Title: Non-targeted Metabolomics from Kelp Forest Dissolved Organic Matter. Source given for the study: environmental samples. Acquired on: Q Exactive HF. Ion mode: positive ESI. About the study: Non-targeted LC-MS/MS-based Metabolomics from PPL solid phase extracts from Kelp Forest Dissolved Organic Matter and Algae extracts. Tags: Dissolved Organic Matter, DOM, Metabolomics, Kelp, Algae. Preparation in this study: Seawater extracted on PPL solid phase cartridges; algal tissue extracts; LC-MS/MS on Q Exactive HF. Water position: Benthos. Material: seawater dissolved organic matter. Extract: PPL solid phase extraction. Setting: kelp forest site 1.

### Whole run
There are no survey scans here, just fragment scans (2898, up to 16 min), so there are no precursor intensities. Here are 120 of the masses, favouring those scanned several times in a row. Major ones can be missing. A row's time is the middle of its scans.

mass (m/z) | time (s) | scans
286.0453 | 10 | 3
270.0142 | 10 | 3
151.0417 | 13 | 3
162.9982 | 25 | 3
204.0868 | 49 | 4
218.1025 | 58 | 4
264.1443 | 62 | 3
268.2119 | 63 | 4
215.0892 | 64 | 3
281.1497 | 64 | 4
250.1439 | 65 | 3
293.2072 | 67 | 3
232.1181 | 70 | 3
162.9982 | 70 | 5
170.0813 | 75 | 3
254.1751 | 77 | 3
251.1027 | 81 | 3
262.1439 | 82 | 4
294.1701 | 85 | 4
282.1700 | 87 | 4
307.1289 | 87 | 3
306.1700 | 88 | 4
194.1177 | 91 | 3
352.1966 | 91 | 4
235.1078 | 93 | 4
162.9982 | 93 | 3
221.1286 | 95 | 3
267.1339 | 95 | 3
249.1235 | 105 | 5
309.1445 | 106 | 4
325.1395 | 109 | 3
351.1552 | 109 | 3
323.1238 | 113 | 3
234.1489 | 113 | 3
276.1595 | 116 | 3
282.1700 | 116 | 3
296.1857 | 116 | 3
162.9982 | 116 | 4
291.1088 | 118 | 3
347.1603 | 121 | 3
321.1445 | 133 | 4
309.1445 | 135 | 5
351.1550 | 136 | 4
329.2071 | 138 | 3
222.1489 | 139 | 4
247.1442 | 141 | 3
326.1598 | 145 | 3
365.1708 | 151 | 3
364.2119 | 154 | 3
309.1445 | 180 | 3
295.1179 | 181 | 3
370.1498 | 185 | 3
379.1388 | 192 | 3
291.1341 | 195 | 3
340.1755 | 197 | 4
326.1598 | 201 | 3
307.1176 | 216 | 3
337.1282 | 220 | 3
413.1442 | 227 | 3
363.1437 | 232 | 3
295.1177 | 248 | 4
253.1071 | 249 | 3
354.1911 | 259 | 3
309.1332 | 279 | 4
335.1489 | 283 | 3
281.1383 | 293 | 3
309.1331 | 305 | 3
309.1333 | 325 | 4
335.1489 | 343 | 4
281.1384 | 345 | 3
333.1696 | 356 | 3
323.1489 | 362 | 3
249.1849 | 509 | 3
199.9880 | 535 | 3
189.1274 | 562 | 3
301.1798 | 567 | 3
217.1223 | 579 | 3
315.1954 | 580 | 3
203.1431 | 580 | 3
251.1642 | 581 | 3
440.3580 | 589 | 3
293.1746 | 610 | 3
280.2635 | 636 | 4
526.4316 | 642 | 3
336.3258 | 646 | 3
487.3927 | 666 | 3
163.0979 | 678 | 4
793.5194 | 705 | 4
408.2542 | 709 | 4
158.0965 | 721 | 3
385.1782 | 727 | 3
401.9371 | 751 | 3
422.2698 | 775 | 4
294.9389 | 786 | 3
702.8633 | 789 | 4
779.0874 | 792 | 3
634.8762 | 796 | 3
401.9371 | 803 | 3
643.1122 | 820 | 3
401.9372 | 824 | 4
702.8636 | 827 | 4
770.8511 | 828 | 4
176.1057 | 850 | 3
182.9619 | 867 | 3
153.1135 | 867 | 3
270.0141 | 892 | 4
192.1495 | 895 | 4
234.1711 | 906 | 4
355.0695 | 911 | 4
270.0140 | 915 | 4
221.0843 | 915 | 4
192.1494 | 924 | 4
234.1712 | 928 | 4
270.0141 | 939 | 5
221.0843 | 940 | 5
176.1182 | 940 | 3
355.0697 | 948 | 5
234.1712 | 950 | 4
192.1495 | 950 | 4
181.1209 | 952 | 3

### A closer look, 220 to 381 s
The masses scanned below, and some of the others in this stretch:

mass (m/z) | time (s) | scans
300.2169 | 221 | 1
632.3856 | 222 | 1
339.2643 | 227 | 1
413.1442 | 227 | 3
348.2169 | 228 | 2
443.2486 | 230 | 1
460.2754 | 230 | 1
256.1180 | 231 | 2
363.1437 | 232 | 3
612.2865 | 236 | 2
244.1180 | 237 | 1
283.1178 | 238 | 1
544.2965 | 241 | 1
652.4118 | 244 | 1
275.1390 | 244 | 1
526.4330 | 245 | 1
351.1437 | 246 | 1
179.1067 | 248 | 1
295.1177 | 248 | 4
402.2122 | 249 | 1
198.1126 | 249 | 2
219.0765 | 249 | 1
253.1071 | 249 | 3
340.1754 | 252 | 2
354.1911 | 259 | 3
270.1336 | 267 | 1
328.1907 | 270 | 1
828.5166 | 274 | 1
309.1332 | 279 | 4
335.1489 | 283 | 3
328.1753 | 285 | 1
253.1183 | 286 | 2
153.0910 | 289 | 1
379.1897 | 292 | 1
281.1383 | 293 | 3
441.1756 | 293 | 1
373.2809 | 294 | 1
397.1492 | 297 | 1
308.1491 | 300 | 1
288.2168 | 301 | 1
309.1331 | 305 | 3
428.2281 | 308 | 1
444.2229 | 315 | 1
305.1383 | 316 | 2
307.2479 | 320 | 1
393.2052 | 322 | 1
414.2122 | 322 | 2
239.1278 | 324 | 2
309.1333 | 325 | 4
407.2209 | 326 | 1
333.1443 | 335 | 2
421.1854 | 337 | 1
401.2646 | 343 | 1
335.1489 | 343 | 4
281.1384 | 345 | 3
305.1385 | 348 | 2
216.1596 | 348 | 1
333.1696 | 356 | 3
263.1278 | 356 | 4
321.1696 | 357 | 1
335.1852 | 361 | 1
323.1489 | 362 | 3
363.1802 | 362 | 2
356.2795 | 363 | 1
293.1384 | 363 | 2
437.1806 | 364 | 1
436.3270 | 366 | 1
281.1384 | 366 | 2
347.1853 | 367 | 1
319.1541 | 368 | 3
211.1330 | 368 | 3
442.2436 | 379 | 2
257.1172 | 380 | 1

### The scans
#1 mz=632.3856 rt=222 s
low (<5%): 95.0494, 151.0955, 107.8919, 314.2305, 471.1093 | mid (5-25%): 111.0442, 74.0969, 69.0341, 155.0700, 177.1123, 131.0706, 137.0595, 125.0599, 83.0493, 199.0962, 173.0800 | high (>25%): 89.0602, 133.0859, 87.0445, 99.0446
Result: Best ion formula, uncertain: C28H58NO14+. (p = 0.59).
Fragment ions:
- 69.0341 = C4H5O+
- 83.0493 = C5H7O+
- 87.0445 = C4H7O2+
- 89.0602 = C4H9O2+
- 95.0494 = C6H7O+
- 99.0446 = C5H7O2+
- 111.0442 = C6H7O2+
- 125.0599 = C7H9O2+
- 131.0706 = C6H11O3+
- 133.0859 = C6H13O3+
- 137.0595 = C8H9O2+
- 155.0700 = C8H11O3+
- 177.1123 = C8H17O4+
- 199.0962 = C10H15O4+

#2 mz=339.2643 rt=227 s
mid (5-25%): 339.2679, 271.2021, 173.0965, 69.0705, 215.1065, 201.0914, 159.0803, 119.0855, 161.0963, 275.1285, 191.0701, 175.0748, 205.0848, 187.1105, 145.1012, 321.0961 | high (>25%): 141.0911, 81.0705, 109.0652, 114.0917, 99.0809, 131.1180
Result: Best ion formula, uncertain: C19H35N2O3+. (p = 0.72).
Fragment ions:
- 69.0705 = C5H9+
- 81.0705 = C6H9+
- 99.0809 = C6H11O+
- 109.0652 = C7H9O+
- 114.0917 = C6H12NO+
- 119.0855 = C9H11+
- 131.1180 = C6H15N2O+
- 141.0911 = C8H13O2+
- 145.1012 = C11H13+
- 159.0803 = C11H11O+
- 161.0963 = C11H13O+
- 173.0965 = C12H13O+
- 271.2021 = C14H27N2O3+
- 339.2679 = C19H35N2O3+ (precursor)

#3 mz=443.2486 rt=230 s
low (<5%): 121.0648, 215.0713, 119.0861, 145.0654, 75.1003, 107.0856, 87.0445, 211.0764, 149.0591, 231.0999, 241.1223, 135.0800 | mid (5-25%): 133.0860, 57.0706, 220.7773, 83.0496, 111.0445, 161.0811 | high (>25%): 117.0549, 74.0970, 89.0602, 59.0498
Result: Best ion formula, uncertain: C19H39O11+. (p = 0.64).
Possible structures for C19H38O11 [M+H]+ (probability):
- COC(=O)COCCOCCOCCOCCOCCOCCOCCOCCO: 0.18
- O=C(O)CCOCCOCCOCCOCCOCCOCCOCCOCCO: 0.10
- not listed: 0.72
Fragment ions:
- 57.0706 = C4H9+
- 59.0498 = C3H7O+
- 83.0496 = C5H7O+
- 87.0445 = C4H7O2+
- 89.0602 = C4H9O2+
- 107.0856 = C8H11+
- 111.0445 = C6H7O2+
- 117.0549 = C5H9O3+
- 119.0861 = C9H11+
- 121.0648 = C8H9O+
- 133.0860 = C6H13O3+
- 145.0654 = C10H9O+
- 149.0591 = C9H9O2+
- 161.0811 = C7H13O4+
- 211.0764 = C14H11O2+
- 215.0713 = C13H11O3+

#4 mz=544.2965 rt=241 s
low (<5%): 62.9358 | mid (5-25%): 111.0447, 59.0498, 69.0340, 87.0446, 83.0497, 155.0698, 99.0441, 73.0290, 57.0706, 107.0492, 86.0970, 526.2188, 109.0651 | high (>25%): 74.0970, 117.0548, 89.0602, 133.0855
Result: Ranked ion formulas (unconfirmed): C23H46NO13+ 0.82. Assuming C23H46NO13+: assigned ions: 155.0698 C8H11O3+, 133.0855 C6H13O3+, 117.0548 C5H9O3+, 111.0447 C6H7O2+, 109.0651 C7H9O+, 107.0492 C7H7O+, 99.0441 C5H7O2+, 89.0602 C4H9O2+, 87.0446 C4H7O2+, 83.0497 C5H7O+, 73.0290 C3H5O2+, 69.0340 C4H5O+, 59.0498 C3H7O+, 57.0706 C4H9+. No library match.

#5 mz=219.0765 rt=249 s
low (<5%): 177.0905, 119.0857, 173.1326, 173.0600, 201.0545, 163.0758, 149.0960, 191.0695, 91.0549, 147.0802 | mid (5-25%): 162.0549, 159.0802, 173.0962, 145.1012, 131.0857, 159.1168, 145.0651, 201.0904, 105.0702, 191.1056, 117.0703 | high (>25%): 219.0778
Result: Best ion formula, uncertain: C11H11N2O3+.

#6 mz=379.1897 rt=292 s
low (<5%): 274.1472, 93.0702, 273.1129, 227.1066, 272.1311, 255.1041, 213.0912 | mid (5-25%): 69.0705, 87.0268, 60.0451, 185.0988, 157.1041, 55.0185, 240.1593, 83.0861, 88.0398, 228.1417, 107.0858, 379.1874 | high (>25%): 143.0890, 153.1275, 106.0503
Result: Fragments with one fitting formula: 153.1275 C10H17O+, 107.0858 C8H11+, 106.0503 C3H8NO3+, 88.0398 C3H6NO2+, 83.0861 C6H11+, 69.0705 C5H9+. Ranked ion formulas (unconfirmed): C16H31N2O6S+ 0.44. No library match.

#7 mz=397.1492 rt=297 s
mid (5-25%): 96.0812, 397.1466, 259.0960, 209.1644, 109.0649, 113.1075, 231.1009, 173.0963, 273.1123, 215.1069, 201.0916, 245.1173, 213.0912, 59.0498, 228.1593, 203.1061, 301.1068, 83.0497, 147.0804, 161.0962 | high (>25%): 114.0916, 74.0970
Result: Composition C19H25O9+; not identified further. This scan alone may not settle the call. Much of the strong signal is not assigned to this ion.

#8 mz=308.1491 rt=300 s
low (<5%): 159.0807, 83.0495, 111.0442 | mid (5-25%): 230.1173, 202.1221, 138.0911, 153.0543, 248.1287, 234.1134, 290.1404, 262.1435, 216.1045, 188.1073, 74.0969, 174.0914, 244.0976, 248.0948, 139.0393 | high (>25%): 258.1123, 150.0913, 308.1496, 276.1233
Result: C16H22NO5+; most likely C16H21NO5 as [M+H]+. No structure assigned. (p = 0.89).
Fragment ions:
- 74.0969 = C4H12N+
- 83.0495 = C5H7O+
- 111.0442 = C6H7O2+
- 138.0911 = C8H12NO+
- 139.0393 = C7H7O3+
- 150.0913 = C9H12NO+
- 153.0543 = C8H9O3+
- 159.0807 = C11H11O+
- 174.0914 = C11H12NO+
- 188.1073 = C12H14NO+
- 230.1173 = C14H16NO2+
- 234.1134 = C13H16NO3+
- 244.0976 = C14H14NO3+
- 248.1287 = C14H18NO3+
- 258.1123 = C15H16NO3+
- 262.1435 = C15H20NO3+
- 276.1233 = C15H18NO4+
- 290.1404 = C16H20NO4+
- 308.1496 = C16H22NO5+ (precursor)

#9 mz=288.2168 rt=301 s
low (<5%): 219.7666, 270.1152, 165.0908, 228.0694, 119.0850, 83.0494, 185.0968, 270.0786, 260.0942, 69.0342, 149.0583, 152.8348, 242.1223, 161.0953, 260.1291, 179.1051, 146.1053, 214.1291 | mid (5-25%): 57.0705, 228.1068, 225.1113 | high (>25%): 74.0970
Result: Fragments with one fitting formula: 74.0970 C4H12N+. Ranked ion formulas (unconfirmed): C15H30NO4+ 0.14. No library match.

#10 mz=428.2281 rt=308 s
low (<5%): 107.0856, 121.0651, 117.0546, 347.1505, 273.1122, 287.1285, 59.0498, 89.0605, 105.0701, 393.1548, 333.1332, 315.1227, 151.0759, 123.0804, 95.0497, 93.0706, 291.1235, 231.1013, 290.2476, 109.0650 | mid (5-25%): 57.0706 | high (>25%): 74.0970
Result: Best ion formula, uncertain: C21H34NO8+. This scan alone may not settle the call. (p = 0.77).
Fragment ions:
- 57.0706 = C4H9+
- 107.0856 = C8H11+

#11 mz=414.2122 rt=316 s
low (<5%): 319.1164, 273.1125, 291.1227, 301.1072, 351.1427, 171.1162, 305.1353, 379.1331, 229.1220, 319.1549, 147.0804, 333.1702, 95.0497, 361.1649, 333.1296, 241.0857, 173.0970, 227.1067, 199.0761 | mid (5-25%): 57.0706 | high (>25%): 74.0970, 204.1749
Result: Ranked ion formulas (unconfirmed): C20H32NO8+ 0.64. Assuming C20H32NO8+: assigned ions: 204.1749 C14H22N+, 57.0706 C4H9+. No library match.

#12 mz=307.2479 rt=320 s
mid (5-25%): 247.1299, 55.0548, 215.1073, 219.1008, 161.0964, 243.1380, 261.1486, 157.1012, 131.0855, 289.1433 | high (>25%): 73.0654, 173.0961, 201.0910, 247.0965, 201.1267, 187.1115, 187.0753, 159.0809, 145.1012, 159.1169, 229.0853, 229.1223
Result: Best ion formula, uncertain: C16H35O5+. Much of the strong signal is not assigned to this ion.

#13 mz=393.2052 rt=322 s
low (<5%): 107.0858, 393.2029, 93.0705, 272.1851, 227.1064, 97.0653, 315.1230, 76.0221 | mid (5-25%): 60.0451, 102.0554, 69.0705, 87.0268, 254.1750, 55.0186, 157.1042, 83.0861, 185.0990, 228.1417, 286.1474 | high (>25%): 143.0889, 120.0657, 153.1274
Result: Fragments with one fitting formula: 153.1274 C10H17O+, 120.0657 C4H10NO3+, 102.0554 C4H8NO2+, 83.0861 C6H11+, 69.0705 C5H9+. Ranked ion formulas (unconfirmed): C17H33N2O6S+ 0.42. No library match.

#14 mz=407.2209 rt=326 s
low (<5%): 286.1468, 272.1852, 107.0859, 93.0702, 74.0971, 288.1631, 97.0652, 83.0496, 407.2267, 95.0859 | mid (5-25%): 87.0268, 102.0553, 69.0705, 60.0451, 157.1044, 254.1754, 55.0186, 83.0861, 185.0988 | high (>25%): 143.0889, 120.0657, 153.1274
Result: Ranked ion formulas (unconfirmed): C18H35N2O6S+ 0.56. The first would be C18H34N2O6S as [M+H]+. Assuming C18H35N2O6S+: assigned product ions: 254.1754 C14H24NO3+, 157.1044 C9H17S+, 153.1274 C10H17O+, 143.0889 C8H15S+, 120.0657 C4H10NO3+, 102.0553 C4H8NO2+, 87.0268 C4H7S+, 83.0861 C6H11+, 69.0705 C5H9+, 60.0451 C2H6NO+, 55.0186 C3H3O+. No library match.

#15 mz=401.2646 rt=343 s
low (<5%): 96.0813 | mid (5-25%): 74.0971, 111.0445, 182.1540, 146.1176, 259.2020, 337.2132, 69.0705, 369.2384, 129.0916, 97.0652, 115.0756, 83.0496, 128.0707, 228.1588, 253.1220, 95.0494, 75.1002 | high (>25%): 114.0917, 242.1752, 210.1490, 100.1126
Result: Tentatively COC(=O)CCCCCNC(=O)CCCCC(=O)NCCCCCC(=O)OC or a related isomer (C20H36N2O6, [M+H]+). (p = 0.51). Likely class: Fatty Acyls.
Fragment ions:
- 69.0705 = C5H9+
- 74.0971 = C4H12N+
- 83.0496 = C5H7O+
- 95.0494 = C6H7O+
- 96.0813 = C6H10N+
- 97.0652 = C6H9O+
- 100.1126 = C6H14N+
- 111.0445 = C6H7O2+
- 114.0917 = C6H12NO+
- 115.0756 = C6H11O2+
- 128.0707 = C6H10NO2+
- 129.0916 = C7H13O2+
- 146.1176 = C7H16NO2+
- 182.1540 = C11H20NO+
- 210.1490 = C12H20NO2+
- 242.1752 = C13H24NO3+
- 259.2020 = C13H27N2O3+
- 337.2132 = C18H29N2O4+
- 369.2384 = C19H33N2O5+

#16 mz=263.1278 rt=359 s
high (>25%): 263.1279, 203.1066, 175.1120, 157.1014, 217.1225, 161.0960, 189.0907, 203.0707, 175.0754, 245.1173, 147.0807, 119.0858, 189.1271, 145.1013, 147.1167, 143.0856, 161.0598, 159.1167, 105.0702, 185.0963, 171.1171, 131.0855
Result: Composition C15H19O4+; not identified further. (p = 1.00).
Fragment ions:
- 105.0702 = C8H9+
- 119.0858 = C9H11+
- 131.0855 = C10H11+
- 143.0856 = C11H11+
- 145.1013 = C11H13+
- 147.0807 = C10H11O+
- 147.1167 = C11H15+
- 157.1014 = C12H13+
- 159.1167 = C12H15+
- 161.0598 = C10H9O2+
- 161.0960 = C11H13O+
- 171.1171 = C13H15+
- 175.0754 = C11H11O2+
- 175.1120 = C12H15O+
- 185.0963 = C13H13O+
- 189.0907 = C12H13O2+
- 189.1271 = C13H17O+
- 203.0707 = C12H11O3+
- 203.1066 = C13H15O2+
- 217.1225 = C14H17O2+
- 245.1173 = C15H17O3+
- 263.1279 = C15H19O4+ (precursor)

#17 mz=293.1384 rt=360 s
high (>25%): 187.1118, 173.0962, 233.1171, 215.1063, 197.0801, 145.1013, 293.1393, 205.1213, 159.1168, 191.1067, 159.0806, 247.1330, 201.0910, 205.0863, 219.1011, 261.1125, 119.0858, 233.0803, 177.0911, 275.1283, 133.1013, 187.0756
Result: Composition C16H21O5+; not identified further. (p = 1.00).
Fragment ions:
- 119.0858 = C9H11+
- 133.1013 = C10H13+
- 145.1013 = C11H13+
- 159.0806 = C11H11O+
- 159.1168 = C12H15+
- 173.0962 = C12H13O+
- 177.0911 = C11H13O2+
- 187.0756 = C12H11O2+
- 187.1118 = C13H15O+
- 191.1067 = C12H15O2+
- 201.0910 = C13H13O2+
- 205.0863 = C12H13O3+
- 215.1063 = C14H15O2+
- 233.1171 = C14H17O3+
- 247.1330 = C15H19O3+
- 261.1125 = C15H17O4+
- 275.1283 = C16H19O4+
- 293.1393 = C16H21O5+ (precursor)

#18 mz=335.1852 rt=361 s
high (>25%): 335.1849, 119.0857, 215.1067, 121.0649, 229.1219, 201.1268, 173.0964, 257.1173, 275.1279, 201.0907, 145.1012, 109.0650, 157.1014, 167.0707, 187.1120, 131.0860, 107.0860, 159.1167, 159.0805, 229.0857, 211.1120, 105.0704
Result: Composition C19H27O5+; not identified further. (p = 1.00).
Fragment ions:
- 105.0704 = C8H9+
- 107.0860 = C8H11+
- 109.0650 = C7H9O+
- 119.0857 = C9H11+
- 121.0649 = C8H9O+
- 131.0860 = C10H11+
- 145.1012 = C11H13+
- 157.1014 = C12H13+
- 159.0805 = C11H11O+
- 159.1167 = C12H15+
- 167.0707 = C9H11O3+
- 173.0964 = C12H13O+
- 187.1120 = C13H15O+
- 201.0907 = C13H13O2+
- 215.1067 = C14H15O2+
- 229.1219 = C15H17O2+
- 257.1173 = C16H17O3+
- 275.1279 = C16H19O4+
- 335.1849 = C19H27O5+ (precursor)

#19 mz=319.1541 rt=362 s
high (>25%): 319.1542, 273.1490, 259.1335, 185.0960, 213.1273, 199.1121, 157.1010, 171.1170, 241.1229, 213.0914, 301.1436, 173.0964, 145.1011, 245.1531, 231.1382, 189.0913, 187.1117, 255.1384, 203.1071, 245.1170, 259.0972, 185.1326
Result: Composition C18H23O5+; not identified further. (p = 0.99).
Fragment ions:
- 145.1011 = C11H13+
- 157.1010 = C12H13+
- 171.1170 = C13H15+
- 173.0964 = C12H13O+
- 185.0960 = C13H13O+
- 185.1326 = C14H17+
- 187.1117 = C13H15O+
- 189.0913 = C12H13O2+
- 199.1121 = C14H15O+
- 203.1071 = C13H15O2+
- 213.0914 = C14H13O2+
- 213.1273 = C15H17O+
- 231.1382 = C15H19O2+
- 241.1229 = C16H17O2+
- 245.1170 = C15H17O3+
- 255.1384 = C17H19O2+
- 259.0972 = C15H15O4+
- 259.1335 = C16H19O3+
- 273.1490 = C17H21O3+
- 301.1436 = C18H21O4+
- 319.1542 = C18H23O5+ (precursor)

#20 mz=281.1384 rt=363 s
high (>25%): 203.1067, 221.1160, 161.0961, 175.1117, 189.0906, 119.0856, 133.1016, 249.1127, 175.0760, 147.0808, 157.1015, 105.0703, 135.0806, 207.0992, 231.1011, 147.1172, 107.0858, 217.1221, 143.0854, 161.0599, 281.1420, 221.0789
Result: C15H21O5+; most likely C15H20O5 as [M+H]+. No structure assigned. (p = 0.91).
Fragment ions:
- 105.0703 = C8H9+
- 107.0858 = C8H11+
- 119.0856 = C9H11+
- 133.1016 = C10H13+
- 135.0806 = C9H11O+
- 143.0854 = C11H11+
- 147.0808 = C10H11O+
- 147.1172 = C11H15+
- 157.1015 = C12H13+
- 161.0599 = C10H9O2+
- 161.0961 = C11H13O+
- 175.0760 = C11H11O2+
- 175.1117 = C12H15O+
- 189.0906 = C12H13O2+
- 203.1067 = C13H15O2+
- 217.1221 = C14H17O2+
- 249.1127 = C14H17O4+
- 281.1420 = C15H21O5+ (precursor)

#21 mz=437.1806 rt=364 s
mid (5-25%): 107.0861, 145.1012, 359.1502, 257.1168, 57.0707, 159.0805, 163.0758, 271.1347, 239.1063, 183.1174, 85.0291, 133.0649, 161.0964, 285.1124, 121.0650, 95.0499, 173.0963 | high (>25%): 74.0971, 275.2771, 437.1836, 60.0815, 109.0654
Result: Best ion formula, uncertain: C22H29O9+. (p = 0.58).
Fragment ions:
- 57.0707 = C4H9+
- 85.0291 = C4H5O2+
- 95.0499 = C6H7O+
- 107.0861 = C8H11+
- 109.0654 = C7H9O+
- 121.0650 = C8H9O+
- 133.0649 = C9H9O+
- 145.1012 = C11H13+
- 159.0805 = C11H11O+
- 161.0964 = C11H13O+
- 163.0758 = C10H11O2+
- 173.0963 = C12H13O+
- 183.1174 = C14H15+
- 239.1063 = C16H15O2+
- 285.1124 = C17H17O4+
- 359.1502 = C20H23O6+
- 437.1836 = C22H29O9+ (precursor)

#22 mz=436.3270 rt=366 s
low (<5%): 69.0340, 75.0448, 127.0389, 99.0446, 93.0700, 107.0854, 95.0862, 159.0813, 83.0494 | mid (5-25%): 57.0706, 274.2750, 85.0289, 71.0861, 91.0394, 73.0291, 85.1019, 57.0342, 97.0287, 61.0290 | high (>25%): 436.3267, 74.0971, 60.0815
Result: Best ion formula, uncertain: C22H46NO7+. (p = 0.51).
Fragment ions:
- 57.0342 = C3H5O+
- 57.0706 = C4H9+
- 60.0815 = C3H10N+
- 61.0290 = C2H5O2+
- 69.0340 = C4H5O+
- 71.0861 = C5H11+
- 73.0291 = C3H5O2+
- 74.0971 = C4H12N+
- 75.0448 = C3H7O2+
- 85.0289 = C4H5O2+
- 85.1019 = C6H13+
- 91.0394 = C3H7O3+
- 93.0700 = C7H9+
- 97.0287 = C5H5O2+
- 99.0446 = C5H7O2+
- 127.0389 = C6H7O3+
- 274.2750 = C16H36NO2+
- 436.3267 = C22H46NO7+ (precursor)

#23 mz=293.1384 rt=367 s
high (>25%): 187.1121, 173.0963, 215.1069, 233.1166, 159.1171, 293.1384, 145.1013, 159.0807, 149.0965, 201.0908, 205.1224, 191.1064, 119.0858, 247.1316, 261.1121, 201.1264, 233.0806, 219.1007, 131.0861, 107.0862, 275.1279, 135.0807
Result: Composition C16H21O5+; not identified further. (p = 1.00).
Fragment ions:
- 107.0862 = C8H11+
- 119.0858 = C9H11+
- 131.0861 = C10H11+
- 135.0807 = C9H11O+
- 145.1013 = C11H13+
- 149.0965 = C10H13O+
- 159.0807 = C11H11O+
- 159.1171 = C12H15+
- 173.0963 = C12H13O+
- 187.1121 = C13H15O+
- 191.1064 = C12H15O2+
- 201.0908 = C13H13O2+
- 205.1224 = C13H17O2+
- 215.1069 = C14H15O2+
- 233.0806 = C13H13O4+
- 261.1121 = C15H17O4+
- 275.1279 = C16H19O4+
- 293.1384 = C16H21O5+ (precursor)

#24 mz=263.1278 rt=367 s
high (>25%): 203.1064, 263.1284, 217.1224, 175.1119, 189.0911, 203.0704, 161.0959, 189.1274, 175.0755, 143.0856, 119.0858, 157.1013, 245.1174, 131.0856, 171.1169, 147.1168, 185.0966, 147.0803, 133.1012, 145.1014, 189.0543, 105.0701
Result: Composition C15H19O4+; not identified further. (p = 1.00).
Fragment ions:
- 105.0701 = C8H9+
- 119.0858 = C9H11+
- 131.0856 = C10H11+
- 133.1012 = C10H13+
- 143.0856 = C11H11+
- 145.1014 = C11H13+
- 147.0803 = C10H11O+
- 147.1168 = C11H15+
- 157.1013 = C12H13+
- 161.0959 = C11H13O+
- 171.1169 = C13H15+
- 175.0755 = C11H11O2+
- 175.1119 = C12H15O+
- 185.0966 = C13H13O+
- 189.0543 = C11H9O3+
- 189.0911 = C12H13O2+
- 189.1274 = C13H17O+
- 203.0704 = C12H11O3+
- 203.1064 = C13H15O2+
- 217.1224 = C14H17O2+
- 245.1174 = C15H17O3+
- 263.1284 = C15H19O4+ (precursor)

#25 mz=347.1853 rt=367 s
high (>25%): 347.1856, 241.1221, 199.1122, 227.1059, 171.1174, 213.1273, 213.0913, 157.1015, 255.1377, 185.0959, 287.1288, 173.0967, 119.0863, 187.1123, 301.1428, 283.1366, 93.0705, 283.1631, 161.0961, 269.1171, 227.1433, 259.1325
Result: Composition C20H27O5+; not identified further. (p = 1.00).
Fragment ions:
- 93.0705 = C7H9+
- 119.0863 = C9H11+
- 157.1015 = C12H13+
- 161.0961 = C11H13O+
- 171.1174 = C13H15+
- 173.0967 = C12H13O+
- 185.0959 = C13H13O+
- 187.1123 = C13H15O+
- 199.1122 = C14H15O+
- 213.0913 = C14H13O2+
- 213.1273 = C15H17O+
- 227.1433 = C16H19O+
- 241.1221 = C16H17O2+
- 255.1377 = C17H19O2+
- 269.1171 = C17H17O3+
- 287.1288 = C17H19O4+
- 347.1856 = C20H27O5+ (precursor)

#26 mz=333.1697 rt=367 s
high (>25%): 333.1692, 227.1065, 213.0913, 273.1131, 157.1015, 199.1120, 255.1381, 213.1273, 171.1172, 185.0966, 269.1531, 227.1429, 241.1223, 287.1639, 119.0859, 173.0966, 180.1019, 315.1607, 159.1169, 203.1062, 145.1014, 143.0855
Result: Composition C19H25O5+; not identified further. (p = 0.99).
Fragment ions:
- 119.0859 = C9H11+
- 143.0855 = C11H11+
- 145.1014 = C11H13+
- 157.1015 = C12H13+
- 159.1169 = C12H15+
- 171.1172 = C13H15+
- 173.0966 = C12H13O+
- 185.0966 = C13H13O+
- 199.1120 = C14H15O+
- 203.1062 = C13H15O2+
- 213.0913 = C14H13O2+
- 213.1273 = C15H17O+
- 227.1065 = C15H15O2+
- 227.1429 = C16H19O+
- 241.1223 = C16H17O2+
- 255.1381 = C17H19O2+
- 273.1131 = C16H17O4+
- 315.1607 = C19H23O4+
- 333.1692 = C19H25O5+ (precursor)

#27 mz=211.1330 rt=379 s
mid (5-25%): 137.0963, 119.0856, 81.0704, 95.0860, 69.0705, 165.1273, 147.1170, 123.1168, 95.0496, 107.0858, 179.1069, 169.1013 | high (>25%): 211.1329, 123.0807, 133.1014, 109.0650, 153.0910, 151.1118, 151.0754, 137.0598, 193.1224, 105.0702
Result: Composition C12H19O3+; not identified further. (p = 1.00).
Fragment ions:
- 69.0705 = C5H9+
- 81.0704 = C6H9+
- 95.0496 = C6H7O+
- 95.0860 = C7H11+
- 105.0702 = C8H9+
- 107.0858 = C8H11+
- 109.0650 = C7H9O+
- 119.0856 = C9H11+
- 123.0807 = C8H11O+
- 123.1168 = C9H15+
- 133.1014 = C10H13+
- 137.0598 = C8H9O2+
- 137.0963 = C9H13O+
- 147.1170 = C11H15+
- 151.0754 = C9H11O2+
- 151.1118 = C10H15O+
- 153.0910 = C9H13O2+
- 165.1273 = C11H17O+
- 179.1069 = C11H15O2+
- 193.1224 = C12H17O2+
- 211.1329 = C12H19O3+ (precursor)

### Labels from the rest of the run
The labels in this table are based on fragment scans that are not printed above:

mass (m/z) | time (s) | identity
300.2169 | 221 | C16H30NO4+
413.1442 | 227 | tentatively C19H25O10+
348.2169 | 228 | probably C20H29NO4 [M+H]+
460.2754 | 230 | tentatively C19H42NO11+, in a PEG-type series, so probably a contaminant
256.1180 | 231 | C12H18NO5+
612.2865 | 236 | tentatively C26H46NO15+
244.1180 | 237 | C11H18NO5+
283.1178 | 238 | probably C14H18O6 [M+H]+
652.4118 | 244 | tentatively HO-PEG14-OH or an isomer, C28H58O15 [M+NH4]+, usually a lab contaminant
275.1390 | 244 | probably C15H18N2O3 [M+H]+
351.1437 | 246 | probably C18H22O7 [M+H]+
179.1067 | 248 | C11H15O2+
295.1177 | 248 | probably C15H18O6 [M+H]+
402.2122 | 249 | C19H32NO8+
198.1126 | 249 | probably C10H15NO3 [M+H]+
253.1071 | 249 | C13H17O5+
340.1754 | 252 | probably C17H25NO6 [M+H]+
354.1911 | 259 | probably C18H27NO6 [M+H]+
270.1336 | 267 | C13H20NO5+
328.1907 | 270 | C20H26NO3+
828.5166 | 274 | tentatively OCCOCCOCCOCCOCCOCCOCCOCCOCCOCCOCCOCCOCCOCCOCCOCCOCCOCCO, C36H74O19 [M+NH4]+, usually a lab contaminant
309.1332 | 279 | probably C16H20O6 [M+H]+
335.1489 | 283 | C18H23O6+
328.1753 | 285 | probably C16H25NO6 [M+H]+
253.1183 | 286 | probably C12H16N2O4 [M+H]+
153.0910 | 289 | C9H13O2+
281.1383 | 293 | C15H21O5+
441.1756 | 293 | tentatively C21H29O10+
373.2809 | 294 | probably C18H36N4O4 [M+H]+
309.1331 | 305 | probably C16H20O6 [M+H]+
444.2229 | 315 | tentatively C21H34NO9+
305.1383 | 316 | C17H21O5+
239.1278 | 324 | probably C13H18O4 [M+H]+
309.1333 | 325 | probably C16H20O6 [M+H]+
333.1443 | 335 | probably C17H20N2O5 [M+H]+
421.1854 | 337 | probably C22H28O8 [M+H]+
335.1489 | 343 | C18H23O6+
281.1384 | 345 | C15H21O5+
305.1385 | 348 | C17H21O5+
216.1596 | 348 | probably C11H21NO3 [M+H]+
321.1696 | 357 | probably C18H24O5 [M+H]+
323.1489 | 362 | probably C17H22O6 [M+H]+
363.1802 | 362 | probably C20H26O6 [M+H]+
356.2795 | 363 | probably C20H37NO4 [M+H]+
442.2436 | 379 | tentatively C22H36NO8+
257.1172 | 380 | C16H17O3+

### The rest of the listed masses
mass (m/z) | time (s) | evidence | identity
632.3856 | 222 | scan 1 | tentatively C28H58NO14+, in a PEG-type series, so probably a contaminant
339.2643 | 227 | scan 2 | tentatively C19H35N2O3+
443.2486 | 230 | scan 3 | tentatively C19H39O11+
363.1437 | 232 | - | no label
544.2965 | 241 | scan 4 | no label
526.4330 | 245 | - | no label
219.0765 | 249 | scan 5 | tentatively C11H11N2O3+
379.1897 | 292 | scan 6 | no label
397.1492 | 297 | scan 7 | probably C19H25O9+ (the spectrum may be mixed)
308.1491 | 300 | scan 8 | probably C16H21NO5 [M+H]+
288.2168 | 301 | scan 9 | no label
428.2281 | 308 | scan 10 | tentatively C21H34NO8+
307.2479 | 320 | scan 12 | tentatively C16H35O5+ (the spectrum may be mixed)
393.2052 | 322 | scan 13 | no label
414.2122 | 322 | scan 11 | no label
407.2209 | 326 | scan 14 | no label
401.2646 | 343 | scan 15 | tentatively COC(=O)CCCCCNC(=O)CCCCC(=O)NCCCCCC(=O)OC or an isomer, C20H36N2O6 [M+H]+, usually a lab contaminant
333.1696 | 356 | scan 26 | C19H25O5+
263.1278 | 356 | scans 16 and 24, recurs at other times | C15H19O4+ (perhaps background, or a peak's tail)
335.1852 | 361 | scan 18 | C19H27O5+
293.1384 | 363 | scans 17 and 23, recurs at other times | C16H21O5+ (perhaps background, or a peak's tail)
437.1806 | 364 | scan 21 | tentatively C22H29O9+
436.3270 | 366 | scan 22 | tentatively C22H46NO7+
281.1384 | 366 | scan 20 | probably C15H20O5 [M+H]+
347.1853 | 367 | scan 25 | C20H27O5+
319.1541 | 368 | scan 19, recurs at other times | C18H23O5+ (perhaps background, or a peak's tail)
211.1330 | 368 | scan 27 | C12H19O3+